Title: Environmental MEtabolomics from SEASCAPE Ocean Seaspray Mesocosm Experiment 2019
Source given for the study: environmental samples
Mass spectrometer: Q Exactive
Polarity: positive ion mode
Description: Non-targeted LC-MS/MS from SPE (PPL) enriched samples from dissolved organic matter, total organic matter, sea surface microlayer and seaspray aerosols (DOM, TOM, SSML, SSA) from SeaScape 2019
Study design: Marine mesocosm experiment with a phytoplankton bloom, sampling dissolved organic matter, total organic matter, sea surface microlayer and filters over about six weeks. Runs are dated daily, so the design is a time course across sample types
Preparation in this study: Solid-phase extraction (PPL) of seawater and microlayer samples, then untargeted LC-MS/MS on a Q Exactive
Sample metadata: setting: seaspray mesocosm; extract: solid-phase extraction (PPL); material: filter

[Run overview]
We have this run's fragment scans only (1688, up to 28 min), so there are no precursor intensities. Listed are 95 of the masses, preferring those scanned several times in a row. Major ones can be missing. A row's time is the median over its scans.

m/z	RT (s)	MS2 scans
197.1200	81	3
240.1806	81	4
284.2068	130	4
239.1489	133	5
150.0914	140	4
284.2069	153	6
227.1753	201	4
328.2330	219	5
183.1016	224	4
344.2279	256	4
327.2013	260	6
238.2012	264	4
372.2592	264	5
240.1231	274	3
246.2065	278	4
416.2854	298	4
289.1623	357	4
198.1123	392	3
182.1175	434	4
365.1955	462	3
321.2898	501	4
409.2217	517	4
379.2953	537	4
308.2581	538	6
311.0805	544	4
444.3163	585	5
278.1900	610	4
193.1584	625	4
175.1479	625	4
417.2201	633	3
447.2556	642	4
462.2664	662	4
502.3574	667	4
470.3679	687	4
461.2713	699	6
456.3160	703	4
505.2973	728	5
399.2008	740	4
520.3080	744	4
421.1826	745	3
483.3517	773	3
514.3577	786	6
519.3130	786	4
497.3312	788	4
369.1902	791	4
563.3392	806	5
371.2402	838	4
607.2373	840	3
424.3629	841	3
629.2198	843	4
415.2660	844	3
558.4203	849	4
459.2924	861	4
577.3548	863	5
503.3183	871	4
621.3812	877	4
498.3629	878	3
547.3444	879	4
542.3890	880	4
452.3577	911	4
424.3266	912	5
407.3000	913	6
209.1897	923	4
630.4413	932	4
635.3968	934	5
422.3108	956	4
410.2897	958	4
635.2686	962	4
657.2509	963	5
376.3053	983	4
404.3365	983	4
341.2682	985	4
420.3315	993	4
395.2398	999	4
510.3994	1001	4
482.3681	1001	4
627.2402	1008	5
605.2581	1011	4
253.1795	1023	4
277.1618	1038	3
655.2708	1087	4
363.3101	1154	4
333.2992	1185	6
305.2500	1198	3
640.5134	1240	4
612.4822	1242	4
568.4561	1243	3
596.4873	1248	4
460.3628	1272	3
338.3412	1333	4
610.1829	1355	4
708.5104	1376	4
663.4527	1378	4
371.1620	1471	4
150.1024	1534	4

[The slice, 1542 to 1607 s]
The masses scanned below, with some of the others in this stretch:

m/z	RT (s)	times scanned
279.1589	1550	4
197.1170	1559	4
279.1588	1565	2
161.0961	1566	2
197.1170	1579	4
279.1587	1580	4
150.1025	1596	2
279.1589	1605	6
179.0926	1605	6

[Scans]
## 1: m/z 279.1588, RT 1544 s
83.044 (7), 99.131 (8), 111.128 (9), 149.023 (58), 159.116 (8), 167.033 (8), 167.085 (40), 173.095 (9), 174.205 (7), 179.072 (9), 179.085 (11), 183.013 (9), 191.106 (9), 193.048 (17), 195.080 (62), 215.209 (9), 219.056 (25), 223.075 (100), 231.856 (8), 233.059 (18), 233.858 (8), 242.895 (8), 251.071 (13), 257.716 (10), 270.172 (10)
The ion is C16H23O4+.

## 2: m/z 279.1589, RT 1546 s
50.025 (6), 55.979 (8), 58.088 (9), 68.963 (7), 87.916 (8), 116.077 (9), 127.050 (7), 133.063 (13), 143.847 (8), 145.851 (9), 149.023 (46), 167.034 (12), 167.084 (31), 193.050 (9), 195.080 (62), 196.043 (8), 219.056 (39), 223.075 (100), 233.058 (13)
The ion is C16H23O4+. A better scan would help confirm this.

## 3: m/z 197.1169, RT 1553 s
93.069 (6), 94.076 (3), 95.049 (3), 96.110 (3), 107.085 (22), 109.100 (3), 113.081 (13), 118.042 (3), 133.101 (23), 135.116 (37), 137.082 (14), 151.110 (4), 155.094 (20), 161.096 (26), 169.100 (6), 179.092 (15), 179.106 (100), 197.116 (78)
[M+H]+ of C11H16O3; best candidate, uncertain: Loliolide, CC1(C)CC(O)CC2(C)OC(=O)C=C12. Estimated probability 0.59.
Annotated peaks:
  197.116 C11H17O3+ (precursor)
  179.106 C11H15O2+
  161.096 C11H13O+
  135.116 C10H15+
  133.101 C10H13+
  107.085 C8H11+
  93.069 C7H9+
Structure candidates for C11H16O3 [M+H]+, most likely first:
  Loliolide, CC1(C)CC(O)CC2(C)OC(=O)C=C12 (0.59)
  not listed (0.41)

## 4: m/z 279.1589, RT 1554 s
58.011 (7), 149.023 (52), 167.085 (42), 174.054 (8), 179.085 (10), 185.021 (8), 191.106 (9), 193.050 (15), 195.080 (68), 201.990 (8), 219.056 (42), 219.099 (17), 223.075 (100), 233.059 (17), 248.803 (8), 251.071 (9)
The ion is C16H23O4+. Estimated probability 1.00. Likely class: Benzene and substituted derivatives.
Annotated peaks:
  195.080 C14H11O+
  193.050 C10H9O4+
  191.106 C12H15O2+
  179.085 C14H11+
  167.085 C13H11+
  149.023 C8H5O3+

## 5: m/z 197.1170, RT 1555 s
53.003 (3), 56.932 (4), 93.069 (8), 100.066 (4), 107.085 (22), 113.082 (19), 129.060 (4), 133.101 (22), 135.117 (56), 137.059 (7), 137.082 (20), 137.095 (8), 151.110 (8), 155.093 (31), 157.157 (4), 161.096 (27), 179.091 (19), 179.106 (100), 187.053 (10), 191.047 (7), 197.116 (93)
[M+H]+ of C11H16O3, probably Loliolide, CC1(C)CC(O)CC2(C)OC(=O)C=C12. A better scan would help confirm this. Estimated probability 0.83.
Annotated peaks:
  197.116 C11H17O3+ (precursor)
  179.106 C11H15O2+
  161.096 C11H13O+
  137.059 C8H9O2+
  135.117 C10H15+
  133.101 C10H13+
  107.085 C8H11+
  93.069 C7H9+
Structure candidates for C11H16O3 [M+H]+, most likely first:
  Loliolide, CC1(C)CC(O)CC2(C)OC(=O)C=C12 (0.83)
  not listed (0.17)

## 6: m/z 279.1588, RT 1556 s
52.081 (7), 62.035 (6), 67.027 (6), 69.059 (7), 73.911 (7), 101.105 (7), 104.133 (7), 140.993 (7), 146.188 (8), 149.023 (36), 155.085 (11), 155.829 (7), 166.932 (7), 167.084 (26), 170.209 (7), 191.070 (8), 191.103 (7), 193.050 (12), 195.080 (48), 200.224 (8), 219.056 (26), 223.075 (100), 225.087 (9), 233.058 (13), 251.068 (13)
The ion is C16H23O4+. A better scan would help confirm this.

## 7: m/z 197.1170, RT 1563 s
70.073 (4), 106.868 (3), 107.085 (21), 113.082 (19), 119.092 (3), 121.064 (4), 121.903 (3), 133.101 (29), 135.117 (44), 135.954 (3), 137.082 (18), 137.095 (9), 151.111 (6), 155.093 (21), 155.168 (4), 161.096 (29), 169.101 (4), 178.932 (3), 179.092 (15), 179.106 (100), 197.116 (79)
[M+H]+ of C11H16O3; best candidate, uncertain: Loliolide, CC1(C)CC(O)CC2(C)OC(=O)C=C12. Estimated probability 0.59.
Annotated peaks:
  197.116 C11H17O3+ (precursor)
  179.106 C11H15O2+
  161.096 C11H13O+
  151.111 C10H15O+
  137.095 C9H13O+
  135.117 C10H15+
  133.101 C10H13+
  121.064 C8H9O+
  107.085 C8H11+
Structure candidates for C11H16O3 [M+H]+, most likely first:
  Loliolide, CC1(C)CC(O)CC2(C)OC(=O)C=C12 (0.59)
  not listed (0.41)

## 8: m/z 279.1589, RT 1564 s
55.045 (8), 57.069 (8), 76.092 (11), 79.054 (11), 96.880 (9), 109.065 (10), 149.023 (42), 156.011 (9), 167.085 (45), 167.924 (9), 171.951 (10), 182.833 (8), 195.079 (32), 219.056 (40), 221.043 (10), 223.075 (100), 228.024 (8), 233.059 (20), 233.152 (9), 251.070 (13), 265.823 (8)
The ion is C16H23O4+. A better scan would help confirm this.

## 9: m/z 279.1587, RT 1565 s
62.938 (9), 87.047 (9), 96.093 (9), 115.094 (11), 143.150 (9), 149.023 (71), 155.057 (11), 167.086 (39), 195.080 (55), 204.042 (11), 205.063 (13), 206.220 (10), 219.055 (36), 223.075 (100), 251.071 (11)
The ion is C16H23O4+.

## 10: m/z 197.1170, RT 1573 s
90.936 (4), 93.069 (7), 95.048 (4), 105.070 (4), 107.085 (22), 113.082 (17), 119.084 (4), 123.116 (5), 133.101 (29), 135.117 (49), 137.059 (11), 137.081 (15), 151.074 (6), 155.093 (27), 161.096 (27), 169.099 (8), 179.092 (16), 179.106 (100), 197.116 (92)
[M+H]+ of C11H16O3; best candidate, uncertain: Loliolide, CC1(C)CC(O)CC2(C)OC(=O)C=C12. Estimated probability 0.59.
Annotated peaks:
  197.116 C11H17O3+ (precursor)
  179.106 C11H15O2+
  161.096 C11H13O+
  151.074 C9H11O2+
  137.059 C8H9O2+
  135.117 C10H15+
  133.101 C10H13+
  123.116 C9H15+
  107.085 C8H11+
  105.070 C8H9+
  93.069 C7H9+
Structure candidates for C11H16O3 [M+H]+, most likely first:
  Loliolide, CC1(C)CC(O)CC2(C)OC(=O)C=C12 (0.59)
  not listed (0.41)

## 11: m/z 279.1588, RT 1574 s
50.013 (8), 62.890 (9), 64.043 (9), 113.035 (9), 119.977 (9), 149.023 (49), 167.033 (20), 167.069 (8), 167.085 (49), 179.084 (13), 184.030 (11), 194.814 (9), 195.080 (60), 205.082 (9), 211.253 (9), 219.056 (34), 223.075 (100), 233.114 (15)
The ion is C16H23O4+. Estimated probability 1.00. Likely class: Benzene and substituted derivatives.
Annotated peaks:
  195.080 C14H11O+
  167.085 C13H11+
  167.033 C8H7O4+
  149.023 C8H5O3+

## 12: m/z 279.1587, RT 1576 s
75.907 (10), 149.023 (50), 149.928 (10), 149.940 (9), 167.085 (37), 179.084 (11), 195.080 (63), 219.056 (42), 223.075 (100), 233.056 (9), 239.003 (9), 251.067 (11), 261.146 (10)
The ion is C16H23O4+.

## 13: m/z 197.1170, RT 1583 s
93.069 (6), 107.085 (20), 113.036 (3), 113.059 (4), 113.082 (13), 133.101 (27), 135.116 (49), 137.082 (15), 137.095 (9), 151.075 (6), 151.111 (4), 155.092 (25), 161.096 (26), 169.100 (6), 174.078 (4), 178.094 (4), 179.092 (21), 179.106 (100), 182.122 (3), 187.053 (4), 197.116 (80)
[M+H]+ of C11H16O3; best candidate, uncertain: Loliolide, CC1(C)CC(O)CC2(C)OC(=O)C=C12. Estimated probability 0.59.
Annotated peaks:
  197.116 C11H17O3+ (precursor)
  179.106 C11H15O2+
  161.096 C11H13O+
  151.111 C10H15O+
  151.075 C9H11O2+
  137.095 C9H13O+
  135.116 C10H15+
  133.101 C10H13+
  107.085 C8H11+
Structure candidates for C11H16O3 [M+H]+, most likely first:
  Loliolide, CC1(C)CC(O)CC2(C)OC(=O)C=C12 (0.59)
  not listed (0.41)

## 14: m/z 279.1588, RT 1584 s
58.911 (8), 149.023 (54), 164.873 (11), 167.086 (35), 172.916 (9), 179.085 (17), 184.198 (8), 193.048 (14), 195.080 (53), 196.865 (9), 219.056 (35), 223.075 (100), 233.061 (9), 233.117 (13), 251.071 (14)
The ion is C16H23O4+.

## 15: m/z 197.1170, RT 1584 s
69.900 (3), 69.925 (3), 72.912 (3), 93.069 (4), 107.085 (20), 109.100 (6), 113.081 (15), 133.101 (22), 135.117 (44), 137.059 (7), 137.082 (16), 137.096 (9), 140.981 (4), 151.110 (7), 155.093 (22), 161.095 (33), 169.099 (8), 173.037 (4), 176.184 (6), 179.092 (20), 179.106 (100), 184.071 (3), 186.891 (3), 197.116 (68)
[M+H]+ of C11H16O3; best candidate, uncertain: Loliolide, CC1(C)CC(O)CC2(C)OC(=O)C=C12. Estimated probability 0.59.
Annotated peaks:
  197.116 C11H17O3+ (precursor)
  179.106 C11H15O2+
  161.095 C11H13O+
  137.096 C9H13O+
  137.059 C8H9O2+
  135.117 C10H15+
  133.101 C10H13+
  109.100 C8H13+
  107.085 C8H11+
Structure candidates for C11H16O3 [M+H]+, most likely first:
  Loliolide, CC1(C)CC(O)CC2(C)OC(=O)C=C12 (0.59)
  not listed (0.41)

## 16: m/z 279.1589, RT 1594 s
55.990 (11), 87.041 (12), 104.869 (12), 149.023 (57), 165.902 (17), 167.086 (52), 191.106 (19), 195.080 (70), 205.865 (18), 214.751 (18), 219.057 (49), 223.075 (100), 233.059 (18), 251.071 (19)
The ion is C16H23O4+.

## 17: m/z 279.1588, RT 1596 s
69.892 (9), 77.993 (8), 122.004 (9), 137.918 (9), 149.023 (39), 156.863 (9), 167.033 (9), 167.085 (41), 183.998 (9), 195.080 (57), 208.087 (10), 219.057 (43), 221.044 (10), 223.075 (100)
The ion is C16H23O4+.

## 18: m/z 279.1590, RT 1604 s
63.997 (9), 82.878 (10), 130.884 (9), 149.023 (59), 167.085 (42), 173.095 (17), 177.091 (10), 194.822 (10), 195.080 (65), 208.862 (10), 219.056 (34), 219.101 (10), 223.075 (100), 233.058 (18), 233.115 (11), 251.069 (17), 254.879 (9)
The ion is C16H23O4+.

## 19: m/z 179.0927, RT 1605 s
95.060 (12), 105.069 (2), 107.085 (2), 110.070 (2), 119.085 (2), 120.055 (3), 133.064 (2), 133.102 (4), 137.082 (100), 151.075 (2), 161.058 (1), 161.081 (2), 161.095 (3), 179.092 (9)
Likely formula C8H10N4O ([M+H]+, ion C8H11N4O+). Estimated probability 0.90.
Annotated peaks:
  179.092 C8H11N4O+ (precursor)
  137.082 C6H9N4+
  95.060 C5H7N2+

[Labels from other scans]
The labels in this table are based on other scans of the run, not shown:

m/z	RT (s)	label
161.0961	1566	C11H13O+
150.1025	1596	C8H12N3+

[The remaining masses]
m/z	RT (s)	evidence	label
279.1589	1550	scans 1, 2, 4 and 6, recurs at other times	probably C16H23O4+ (perhaps background, or a peak's tail)
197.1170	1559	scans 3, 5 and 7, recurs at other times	likely Loliolide, C11H16O3 [M+H]+ (perhaps background, or a peak's tail)
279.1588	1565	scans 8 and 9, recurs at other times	probably C16H23O4+ (perhaps background, or a peak's tail)
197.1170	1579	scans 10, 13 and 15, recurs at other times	tentatively Loliolide, C11H16O3 [M+H]+ (perhaps background, or a peak's tail)
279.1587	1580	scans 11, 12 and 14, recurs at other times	C16H23O4+ (perhaps background, or a peak's tail)
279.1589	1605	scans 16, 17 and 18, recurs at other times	probably C16H23O4+ (perhaps background, or a peak's tail)
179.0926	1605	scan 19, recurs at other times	probably C8H10N4O [M+H]+ (perhaps background, or a peak's tail)